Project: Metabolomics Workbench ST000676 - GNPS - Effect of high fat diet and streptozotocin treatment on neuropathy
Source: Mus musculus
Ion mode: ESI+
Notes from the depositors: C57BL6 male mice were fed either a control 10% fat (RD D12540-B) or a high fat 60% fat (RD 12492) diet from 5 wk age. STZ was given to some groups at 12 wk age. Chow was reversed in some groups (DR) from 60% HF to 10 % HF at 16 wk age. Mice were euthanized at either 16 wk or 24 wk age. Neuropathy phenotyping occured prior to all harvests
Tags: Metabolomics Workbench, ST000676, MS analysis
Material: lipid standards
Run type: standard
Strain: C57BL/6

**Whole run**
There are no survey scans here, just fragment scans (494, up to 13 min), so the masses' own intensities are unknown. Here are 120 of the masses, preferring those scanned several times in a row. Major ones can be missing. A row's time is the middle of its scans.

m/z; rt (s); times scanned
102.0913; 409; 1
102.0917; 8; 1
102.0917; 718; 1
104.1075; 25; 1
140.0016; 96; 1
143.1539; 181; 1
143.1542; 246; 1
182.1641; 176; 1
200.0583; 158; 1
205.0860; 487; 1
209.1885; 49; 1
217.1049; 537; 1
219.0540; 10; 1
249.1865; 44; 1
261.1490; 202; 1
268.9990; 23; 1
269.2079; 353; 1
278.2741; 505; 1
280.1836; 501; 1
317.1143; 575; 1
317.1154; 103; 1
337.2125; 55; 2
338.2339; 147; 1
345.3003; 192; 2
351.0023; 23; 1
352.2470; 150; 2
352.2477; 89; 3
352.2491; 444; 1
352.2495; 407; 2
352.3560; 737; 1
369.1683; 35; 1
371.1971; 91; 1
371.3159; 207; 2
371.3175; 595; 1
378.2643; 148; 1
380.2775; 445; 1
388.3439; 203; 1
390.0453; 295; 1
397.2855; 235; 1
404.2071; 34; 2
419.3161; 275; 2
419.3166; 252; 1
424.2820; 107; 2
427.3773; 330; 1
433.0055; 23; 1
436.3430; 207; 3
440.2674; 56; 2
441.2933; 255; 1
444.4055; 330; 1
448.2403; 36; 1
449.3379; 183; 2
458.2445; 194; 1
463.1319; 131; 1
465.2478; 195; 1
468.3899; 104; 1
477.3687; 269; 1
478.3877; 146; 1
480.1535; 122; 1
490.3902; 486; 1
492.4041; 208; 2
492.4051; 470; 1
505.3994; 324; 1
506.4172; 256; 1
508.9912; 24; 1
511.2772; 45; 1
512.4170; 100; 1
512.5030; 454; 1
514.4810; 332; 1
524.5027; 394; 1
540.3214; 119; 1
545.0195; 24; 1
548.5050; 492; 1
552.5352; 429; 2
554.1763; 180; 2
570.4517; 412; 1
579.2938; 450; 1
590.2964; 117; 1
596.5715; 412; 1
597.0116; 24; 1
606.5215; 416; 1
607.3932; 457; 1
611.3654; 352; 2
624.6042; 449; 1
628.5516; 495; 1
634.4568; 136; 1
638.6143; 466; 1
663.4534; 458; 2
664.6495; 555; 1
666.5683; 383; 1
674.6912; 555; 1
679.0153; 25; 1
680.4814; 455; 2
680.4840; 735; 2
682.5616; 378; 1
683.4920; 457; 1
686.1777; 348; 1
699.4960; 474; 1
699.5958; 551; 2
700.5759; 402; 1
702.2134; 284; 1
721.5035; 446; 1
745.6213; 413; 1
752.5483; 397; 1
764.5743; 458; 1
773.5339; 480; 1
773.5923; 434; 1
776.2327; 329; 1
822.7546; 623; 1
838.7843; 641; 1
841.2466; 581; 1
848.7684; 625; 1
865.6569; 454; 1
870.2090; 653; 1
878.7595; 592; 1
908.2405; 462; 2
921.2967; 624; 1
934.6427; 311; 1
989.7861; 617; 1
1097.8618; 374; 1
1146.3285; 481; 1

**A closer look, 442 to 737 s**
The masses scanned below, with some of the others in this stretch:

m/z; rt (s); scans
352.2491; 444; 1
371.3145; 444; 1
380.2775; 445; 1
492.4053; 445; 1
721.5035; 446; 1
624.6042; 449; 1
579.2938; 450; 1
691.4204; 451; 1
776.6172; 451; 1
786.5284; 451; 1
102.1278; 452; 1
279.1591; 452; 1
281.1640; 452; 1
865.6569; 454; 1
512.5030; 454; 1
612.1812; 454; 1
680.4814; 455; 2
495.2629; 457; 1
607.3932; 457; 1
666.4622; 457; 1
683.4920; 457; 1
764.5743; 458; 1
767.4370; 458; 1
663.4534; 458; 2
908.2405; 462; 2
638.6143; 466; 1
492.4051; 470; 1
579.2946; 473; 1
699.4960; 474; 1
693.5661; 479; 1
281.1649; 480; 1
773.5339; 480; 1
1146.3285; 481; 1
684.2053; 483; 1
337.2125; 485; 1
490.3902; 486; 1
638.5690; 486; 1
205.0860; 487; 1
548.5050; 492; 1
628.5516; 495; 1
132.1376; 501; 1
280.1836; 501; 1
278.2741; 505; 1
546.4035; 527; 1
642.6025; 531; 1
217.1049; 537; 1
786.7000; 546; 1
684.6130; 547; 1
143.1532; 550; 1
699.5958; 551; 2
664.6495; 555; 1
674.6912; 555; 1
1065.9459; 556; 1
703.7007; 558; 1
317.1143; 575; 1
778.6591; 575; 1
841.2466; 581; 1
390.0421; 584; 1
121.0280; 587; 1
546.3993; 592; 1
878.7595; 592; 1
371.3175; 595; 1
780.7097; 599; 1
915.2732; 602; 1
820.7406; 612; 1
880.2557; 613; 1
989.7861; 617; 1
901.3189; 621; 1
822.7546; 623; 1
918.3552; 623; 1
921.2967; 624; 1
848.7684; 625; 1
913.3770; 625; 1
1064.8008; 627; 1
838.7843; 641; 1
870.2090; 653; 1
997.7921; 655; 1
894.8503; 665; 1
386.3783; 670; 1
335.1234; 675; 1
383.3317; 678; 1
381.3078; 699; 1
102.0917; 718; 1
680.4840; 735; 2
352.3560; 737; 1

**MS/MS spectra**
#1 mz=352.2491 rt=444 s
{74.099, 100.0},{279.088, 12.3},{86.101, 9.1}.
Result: Composition C20H34NO4+; not identified further. This scan alone may not settle the call.

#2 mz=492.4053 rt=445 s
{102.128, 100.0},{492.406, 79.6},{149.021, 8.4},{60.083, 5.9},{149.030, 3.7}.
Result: Tentative composition C30H54NO4+. Estimated probability 0.75.
Annotated peaks: m/z 492.406 precursor; m/z 102.128 C6H16N+

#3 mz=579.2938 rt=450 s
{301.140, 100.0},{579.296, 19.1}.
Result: Tentative composition C32H44NaO8+. This scan alone may not settle the call. Estimated probability 0.70.
Annotated peaks: m/z 579.296 precursor; m/z 301.140 C16H22NaO4+

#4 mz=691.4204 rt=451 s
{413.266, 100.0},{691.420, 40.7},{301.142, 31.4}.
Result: Tentative composition C40H60NaO8+. This scan alone may not settle the call. Estimated probability 0.76.

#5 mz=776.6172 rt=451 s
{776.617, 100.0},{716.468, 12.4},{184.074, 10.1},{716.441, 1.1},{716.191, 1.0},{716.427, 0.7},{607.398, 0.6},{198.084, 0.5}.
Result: Lipid: PC 35:0 (C43H86NO8P, [M+H]+). Sum composition; the individual chains are not resolved.

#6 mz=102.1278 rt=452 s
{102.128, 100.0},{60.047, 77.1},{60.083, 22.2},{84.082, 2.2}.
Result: Tentative composition C6H16N+.

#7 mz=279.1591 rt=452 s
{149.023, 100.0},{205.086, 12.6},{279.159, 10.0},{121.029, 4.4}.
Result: Ion C16H23O4+, likely [M+H]+ of C16H22O4; structure open. Estimated probability 0.91.
Annotated peaks: m/z 279.159 precursor; m/z 205.086 C12H13O3+ (loss of C4H10O); m/z 149.023 C8H5O3+; m/z 121.029 C7H5O2+
Possible structures for C16H22O4 [M+H]+ (probability): Dibutyl phthalate, CCCCOC(=O)c1ccccc1C(=O)OCCCC 38%; Diisobutyl phthalate, CC(C)COC(=O)c1ccccc1C(=O)OCC(C)C 7%; Octyl hydrogen phthalate, CCCCCCCCOC(=O)c1ccccc1C(=O)O 6%; Butyl isobutyl phthalate, CCCCOC(=O)c1ccccc1C(=O)OCC(C)C 4%; something else 45%

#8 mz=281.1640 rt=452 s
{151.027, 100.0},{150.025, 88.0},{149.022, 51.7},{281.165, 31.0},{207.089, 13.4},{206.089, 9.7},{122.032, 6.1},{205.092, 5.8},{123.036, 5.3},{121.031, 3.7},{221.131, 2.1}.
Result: Tentative composition C16H23O4+. What was isolated is the M+2 isotope of that ion.

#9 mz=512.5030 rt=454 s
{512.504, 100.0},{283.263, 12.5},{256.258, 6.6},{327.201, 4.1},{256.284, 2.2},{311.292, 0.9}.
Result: Composition C32H66NO3+; not identified further. This scan alone may not settle the call.

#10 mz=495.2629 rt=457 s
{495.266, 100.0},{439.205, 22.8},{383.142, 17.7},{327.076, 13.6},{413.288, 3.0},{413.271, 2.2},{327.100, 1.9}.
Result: Tentative composition C30H40O4P+. Possibly formed in the source. Estimated probability 0.77.
Annotated peaks: m/z 495.266 precursor; m/z 439.205 C26H32O4P+ (loss of C4H8); m/z 383.142 C22H24O4P+; m/z 327.076 C18H16O4P+

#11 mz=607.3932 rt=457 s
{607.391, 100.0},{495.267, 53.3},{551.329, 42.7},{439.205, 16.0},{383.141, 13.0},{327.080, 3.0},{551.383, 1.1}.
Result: Ion C38H56O4P+, likely [M+H]+ of C38H55O4P; structure open. Estimated probability 0.87. Likely class: Organic phosphoric acids and derivatives.
Annotated peaks: m/z 607.391 precursor; m/z 551.329 C34H48O4P+ (loss of C4H8); m/z 495.267 C30H40O4P+; m/z 439.205 C26H32O4P+; m/z 383.141 C22H24O4P+
Possible structures for C38H55O4P [M+H]+ (probability): CC(C)(C)c1ccc(OP(=O)(Oc2ccc(C(C)(C)C)cc2C(C)(C)C)Oc2ccc(C(C)(C)C)cc2C(C)(C)C)cc1 (in silico) 16%; (2-tert-butylphenyl) bis(2,4-ditert-butylphenyl) phosphate, CC(C)(C)c1ccc(OP(=O)(Oc2ccccc2C(C)(C)C)Oc2ccc(C(C)(C)C)cc2C(C)(C)C)c(C(C)(C)C)c1 4%; something else 80%

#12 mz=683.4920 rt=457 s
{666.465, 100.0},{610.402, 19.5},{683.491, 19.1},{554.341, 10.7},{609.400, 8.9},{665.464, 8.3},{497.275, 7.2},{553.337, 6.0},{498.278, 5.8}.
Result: Precursor loses NH3 to 666.465. Tentative formulas, best first: C36H67N4O8+, score 0.16; C48H63N2O+, score 0.14. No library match.

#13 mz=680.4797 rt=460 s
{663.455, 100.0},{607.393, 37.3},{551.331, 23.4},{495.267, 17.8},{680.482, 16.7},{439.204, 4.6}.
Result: [M+NH4]+ of C42H63O4P; best candidate, uncertain: Tris(2,4-di-tert-butylphenyl)phosphate, CC(C)(C)c1ccc(OP(=O)(Oc2ccc(C(C)(C)C)cc2C(C)(C)C)Oc2ccc(C(C)(C)C)cc2C(C)(C)C)c(C(C)(C)C)c1. Estimated probability 0.61.
Annotated peaks: m/z 680.482 precursor; m/z 663.455 C42H64O4P+ (loss of NH3); m/z 607.393 C38H56O4P+ (loss of C4H11N); m/z 551.331 C34H48O4P+; m/z 495.267 C30H40O4P+; m/z 439.204 C26H32O4P+
Possible structures for C42H63O4P [M+NH4]+ (probability): Tris(2,4-di-tert-butylphenyl)phosphate, CC(C)(C)c1ccc(OP(=O)(Oc2ccc(C(C)(C)C)cc2C(C)(C)C)Oc2ccc(C(C)(C)C)cc2C(C)(C)C)c(C(C)(C)C)c1 61%; tris(3,5-ditert-butylphenyl) phosphate, CC(C)(C)c1cc(OP(=O)(Oc2cc(C(C)(C)C)cc(C(C)(C)C)c2)Oc2cc(C(C)(C)C)cc(C(C)(C)C)c2)cc(C(C)(C)C)c1 4%; something else 35%

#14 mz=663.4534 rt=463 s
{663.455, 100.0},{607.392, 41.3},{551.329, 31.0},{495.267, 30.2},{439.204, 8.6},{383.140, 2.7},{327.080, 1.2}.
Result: Appears at about the same time as scan 13, and the two masses fit one molecule, C42H63O4P, as [M+NH4]+ there and [M+H]+ here. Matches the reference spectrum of Tris(2,4-di-tert-butylphenyl)phosphate. Formula C42H63O4P, ion [M+H]+, structure CC(C)(C)c1ccc(OP(=O)(Oc2ccc(C(C)(C)C)cc2C(C)(C)C)Oc2ccc(C(C)(C)C)cc2C(C)(C)C)c(C(C)(C)C)c1.
Annotated peaks: m/z 663.455 precursor; m/z 607.392 C38H56O4P+ (loss of C4H8); m/z 551.329 C34H48O4P+; m/z 495.267 C30H40O4P+; m/z 439.204 C26H32O4P+; m/z 383.140 C22H24O4P+

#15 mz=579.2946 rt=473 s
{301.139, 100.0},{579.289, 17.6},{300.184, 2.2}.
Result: Tentative composition C32H44NaO8+. Estimated probability 0.82.
Annotated peaks: m/z 579.289 precursor; m/z 301.139 C16H22NaO4+

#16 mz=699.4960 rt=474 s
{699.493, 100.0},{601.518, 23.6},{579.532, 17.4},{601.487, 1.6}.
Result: Ion C37H73NaO8P+, likely [M+Na]+ of C37H73O8P; structure open. This scan alone may not settle the call. Estimated probability 0.75.
Annotated peaks: m/z 699.493 precursor; m/z 601.518 C37H70NaO4+ (loss of H3PO4); m/z 579.532 C35H72NaO4+

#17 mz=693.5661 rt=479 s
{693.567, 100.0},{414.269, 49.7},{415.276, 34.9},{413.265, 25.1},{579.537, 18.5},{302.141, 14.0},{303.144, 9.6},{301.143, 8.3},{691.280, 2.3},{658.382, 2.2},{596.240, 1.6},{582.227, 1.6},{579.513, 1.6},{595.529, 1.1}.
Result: Reads as inorganic or metal-containing ion. This scan alone may not settle the call. Estimated probability 0.61.

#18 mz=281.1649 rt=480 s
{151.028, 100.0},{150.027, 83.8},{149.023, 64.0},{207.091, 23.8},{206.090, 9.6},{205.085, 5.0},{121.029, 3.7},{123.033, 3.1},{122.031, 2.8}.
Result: Tentative composition C16H23O4+. What was isolated is the M+2 isotope of that ion.

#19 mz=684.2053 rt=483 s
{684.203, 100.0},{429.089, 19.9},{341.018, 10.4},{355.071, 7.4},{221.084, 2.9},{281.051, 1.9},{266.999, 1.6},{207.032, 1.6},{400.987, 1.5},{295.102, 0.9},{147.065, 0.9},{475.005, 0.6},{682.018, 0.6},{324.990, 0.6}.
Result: Reads as siloxane background ion. Estimated probability 0.95.

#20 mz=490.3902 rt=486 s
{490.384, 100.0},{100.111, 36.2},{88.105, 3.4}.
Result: Composition C30H52NO4+; not identified further. This scan alone may not settle the call. Estimated probability 0.92.
Annotated peaks: m/z 490.384 precursor; m/z 100.111 C6H14N+

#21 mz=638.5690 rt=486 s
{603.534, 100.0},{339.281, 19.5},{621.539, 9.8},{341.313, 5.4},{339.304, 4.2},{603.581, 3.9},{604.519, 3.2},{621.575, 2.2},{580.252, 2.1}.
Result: Ion C39H76NO5+, likely [M+NH4]+ of C39H72O5; structure open. Estimated probability 0.81. Likely class: Glycerolipids.
Annotated peaks: m/z 603.534 C39H71O4+ (loss of H2O + NH3); m/z 339.304 C25H39+

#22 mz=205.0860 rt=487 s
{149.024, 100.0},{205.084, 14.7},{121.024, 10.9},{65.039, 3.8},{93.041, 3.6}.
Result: [M+H-H2O]+ of C12H14O4, probably Monobutyl phthalate, CCCCOC(=O)c1ccccc1C(=O)O. Estimated probability 0.82.
Annotated peaks: m/z 205.084 precursor; m/z 149.024 C8H5O3+ (loss of C4H8)
Possible structures for C12H14O4 [M+H-H2O]+ (probability): Monobutyl phthalate, CCCCOC(=O)c1ccccc1C(=O)O 82%; something else 18%

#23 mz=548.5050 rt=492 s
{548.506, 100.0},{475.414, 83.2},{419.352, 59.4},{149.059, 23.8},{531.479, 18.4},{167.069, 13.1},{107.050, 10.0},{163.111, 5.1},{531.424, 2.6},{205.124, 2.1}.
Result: Composition C35H66NO3+; not identified further. Estimated probability 1.00. Likely class: Fatty Acyls.
Annotated peaks: m/z 548.506 precursor; m/z 531.479 C35H63O3+ (loss of NH3); m/z 475.414 C31H55O3+ (loss of C4H11N); m/z 419.352 C27H47O3+; m/z 167.069 C9H11O3+; m/z 163.111 C11H15O+; m/z 149.059 C9H9O2+; m/z 107.050 C7H7O+

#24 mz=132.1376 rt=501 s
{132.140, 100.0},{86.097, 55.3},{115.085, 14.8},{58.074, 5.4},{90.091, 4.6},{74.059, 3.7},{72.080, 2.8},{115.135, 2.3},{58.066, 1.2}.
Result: Precursor loses C2H6O to 86.097. Fragments with one fitting formula: 90.091 C4H12NO+, 86.097 C5H12N+, 74.059 C3H8NO+. Tentative formulas, best first: C7H18NO+, score 0.35. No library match.

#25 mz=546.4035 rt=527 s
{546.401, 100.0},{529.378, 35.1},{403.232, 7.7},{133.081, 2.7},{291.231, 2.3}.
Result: Precursor loses NH3 to 529.378. No confident formula. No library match.

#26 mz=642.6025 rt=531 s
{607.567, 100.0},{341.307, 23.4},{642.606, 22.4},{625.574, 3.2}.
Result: Composition C39H80NO5+; not identified further. Estimated probability 1.00.
Annotated peaks: m/z 642.606 precursor; m/z 607.567 C39H75O4+ (loss of H2O + NH3)

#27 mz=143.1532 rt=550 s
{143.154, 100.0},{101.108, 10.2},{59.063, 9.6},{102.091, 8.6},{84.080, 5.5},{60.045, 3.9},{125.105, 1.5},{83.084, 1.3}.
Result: Ion C8H19N2+, likely [M+H]+ of C8H18N2; structure open.

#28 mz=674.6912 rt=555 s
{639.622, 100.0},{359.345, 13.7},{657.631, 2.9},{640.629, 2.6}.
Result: Reads as inorganic or metal-containing ion. Estimated probability 0.80.

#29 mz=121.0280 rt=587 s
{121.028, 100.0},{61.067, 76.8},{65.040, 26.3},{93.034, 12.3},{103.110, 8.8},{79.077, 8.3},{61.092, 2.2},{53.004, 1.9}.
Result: Ion C7H5O2+, likely [M+H]+ of C7H4O2; structure open.

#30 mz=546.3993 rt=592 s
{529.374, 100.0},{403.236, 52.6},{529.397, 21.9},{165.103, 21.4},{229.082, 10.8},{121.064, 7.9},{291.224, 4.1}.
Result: Precursor loses NH3 to 529.374. No confident formula. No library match.

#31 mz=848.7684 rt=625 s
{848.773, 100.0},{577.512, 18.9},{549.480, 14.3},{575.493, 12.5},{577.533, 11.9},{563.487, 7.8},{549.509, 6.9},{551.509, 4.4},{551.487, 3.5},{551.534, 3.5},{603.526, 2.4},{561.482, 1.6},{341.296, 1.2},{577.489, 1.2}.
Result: Composition C53H102NO6+; not identified further. This scan alone may not settle the call.

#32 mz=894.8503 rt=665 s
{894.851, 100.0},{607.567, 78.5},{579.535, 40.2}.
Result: Ion C56H112NO6+, likely [M+NH4]+ of C56H108O6; structure open. Estimated probability 0.99. Likely class: Glycerolipids.
Annotated peaks: m/z 894.851 precursor; m/z 607.567 C39H75O4+; m/z 579.535 C37H71O4+

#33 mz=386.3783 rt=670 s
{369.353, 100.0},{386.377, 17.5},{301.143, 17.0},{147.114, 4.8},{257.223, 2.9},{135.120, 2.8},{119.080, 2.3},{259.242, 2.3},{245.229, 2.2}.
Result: Composition C27H48N+; not identified further. Estimated probability 1.00.
Annotated peaks: m/z 386.377 precursor; m/z 369.353 C27H45+ (loss of NH3)

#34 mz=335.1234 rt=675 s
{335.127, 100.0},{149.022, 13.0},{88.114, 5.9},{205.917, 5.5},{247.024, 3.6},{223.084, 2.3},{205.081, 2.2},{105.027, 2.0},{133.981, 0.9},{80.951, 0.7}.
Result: Tentative composition C19H20NaO4+. Another ion of the same compound would help confirm this.

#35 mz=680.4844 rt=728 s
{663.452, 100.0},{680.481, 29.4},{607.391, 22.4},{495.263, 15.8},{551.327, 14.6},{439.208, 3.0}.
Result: [M+NH4]+ of C42H63O4P; probably Tris(2,4-di-tert-butylphenyl)phosphate, CC(C)(C)c1ccc(OP(=O)(Oc2ccc(C(C)(C)C)cc2C(C)(C)C)Oc2ccc(C(C)(C)C)cc2C(C)(C)C)c(C(C)(C)C)c1 or a near isomer. Estimated probability 0.75.
Annotated peaks: m/z 680.481 precursor; m/z 663.452 C42H64O4P+ (loss of NH3); m/z 607.391 C38H56O4P+ (loss of C4H11N); m/z 551.327 C34H48O4P+; m/z 495.263 C30H40O4P+
Possible structures for C42H63O4P [M+NH4]+ (probability): Tris(2,4-di-tert-butylphenyl)phosphate, CC(C)(C)c1ccc(OP(=O)(Oc2ccc(C(C)(C)C)cc2C(C)(C)C)Oc2ccc(C(C)(C)C)cc2C(C)(C)C)c(C(C)(C)C)c1 36%; something else 64%

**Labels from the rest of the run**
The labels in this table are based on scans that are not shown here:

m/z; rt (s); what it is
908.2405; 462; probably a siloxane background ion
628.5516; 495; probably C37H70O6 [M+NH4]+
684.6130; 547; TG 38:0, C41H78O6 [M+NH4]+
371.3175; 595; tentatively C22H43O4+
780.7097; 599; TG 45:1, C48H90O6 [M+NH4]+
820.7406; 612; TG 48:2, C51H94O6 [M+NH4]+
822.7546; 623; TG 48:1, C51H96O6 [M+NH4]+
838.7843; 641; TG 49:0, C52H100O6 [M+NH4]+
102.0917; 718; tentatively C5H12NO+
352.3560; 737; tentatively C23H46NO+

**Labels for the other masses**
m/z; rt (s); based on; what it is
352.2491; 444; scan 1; probably C20H34NO4+
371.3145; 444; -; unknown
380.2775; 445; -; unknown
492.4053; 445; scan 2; tentatively C30H54NO4+
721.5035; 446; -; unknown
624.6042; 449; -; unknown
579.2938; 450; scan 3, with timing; probably [2M+Na]+ of the molecule that gives 279.1591 (C16H22O4)
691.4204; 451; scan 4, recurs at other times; tentatively C40H60NaO8+ (perhaps background, or a peak's tail)
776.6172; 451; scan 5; PC 35:0, C43H86NO8P [M+H]+
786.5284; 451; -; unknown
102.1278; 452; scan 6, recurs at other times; tentatively C6H16N+ (perhaps background, or a peak's tail)
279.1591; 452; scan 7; probably C16H22O4 [M+H]+
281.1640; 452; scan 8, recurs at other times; perhaps an isotope peak of C16H23O4+ (perhaps background, or a peak's tail)
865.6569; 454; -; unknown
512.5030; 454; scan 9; probably C32H66NO3+
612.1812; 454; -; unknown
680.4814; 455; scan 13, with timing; probably [M+NH4]+ of the molecule that gives 663.4534 (putatively Tris(2,4-di-tert-butylphenyl)phosphate), usually a lab contaminant
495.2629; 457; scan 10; tentatively C30H40O4P+
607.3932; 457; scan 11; probably C38H55O4P [M+H]+
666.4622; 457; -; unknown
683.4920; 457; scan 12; unknown
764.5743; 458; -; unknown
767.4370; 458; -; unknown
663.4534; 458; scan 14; putatively Tris(2,4-di-tert-butylphenyl)phosphate, C42H63O4P [M+H]+, usually a lab contaminant
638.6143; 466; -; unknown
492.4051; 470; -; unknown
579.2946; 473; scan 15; tentatively C32H44NaO8+
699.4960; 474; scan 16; probably C37H73O8P [M+Na]+
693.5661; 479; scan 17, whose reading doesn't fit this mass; unknown
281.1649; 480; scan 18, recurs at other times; perhaps an isotope peak of C16H23O4+ (perhaps background, or a peak's tail)
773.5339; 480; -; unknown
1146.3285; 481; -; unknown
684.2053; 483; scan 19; probably a siloxane background ion
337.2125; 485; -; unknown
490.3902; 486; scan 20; probably C30H52NO4+
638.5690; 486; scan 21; probably C39H72O5 [M+NH4]+
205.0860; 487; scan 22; likely Monobutyl phthalate, C12H14O4 [M+H-H2O]+, usually a lab contaminant
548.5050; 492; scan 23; C35H66NO3+
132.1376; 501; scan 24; unknown
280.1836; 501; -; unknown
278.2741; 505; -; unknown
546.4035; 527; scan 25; unknown
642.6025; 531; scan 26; C39H80NO5+
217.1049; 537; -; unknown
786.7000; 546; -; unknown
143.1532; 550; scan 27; probably C8H18N2 [M+H]+
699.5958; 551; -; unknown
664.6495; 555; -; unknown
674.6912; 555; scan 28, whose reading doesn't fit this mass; unknown
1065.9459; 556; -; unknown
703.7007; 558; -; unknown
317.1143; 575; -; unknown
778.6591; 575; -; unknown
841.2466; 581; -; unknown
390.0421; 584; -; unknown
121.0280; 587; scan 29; probably C7H4O2 [M+H]+
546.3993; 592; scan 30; unknown
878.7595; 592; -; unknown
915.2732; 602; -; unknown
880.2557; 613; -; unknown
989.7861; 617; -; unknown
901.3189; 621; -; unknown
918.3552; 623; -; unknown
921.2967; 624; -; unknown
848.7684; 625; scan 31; probably C53H102NO6+
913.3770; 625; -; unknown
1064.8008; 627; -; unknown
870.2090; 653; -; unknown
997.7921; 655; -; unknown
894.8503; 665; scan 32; probably C56H108O6 [M+NH4]+
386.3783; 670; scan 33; C27H48N+
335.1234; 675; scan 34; tentatively C19H20NaO4+
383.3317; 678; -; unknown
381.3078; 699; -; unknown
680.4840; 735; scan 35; likely Tris(2,4-di-tert-butylphenyl)phosphate or an isomer, C42H63O4P [M+NH4]+, usually a lab contaminant

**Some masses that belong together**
- At 452 s, 2 masses probably come from one molecule, C16H22O4: 279.1591 [M+H]+ and 579.2938 [2M+Na]+.
- At 458 s, 2 masses probably come from one molecule, putatively Tris(2,4-di-tert-butylphenyl)phosphate (C42H63O4P), usually a lab contaminant: 663.4534 [M+H]+ and 680.4814 [M+NH4]+.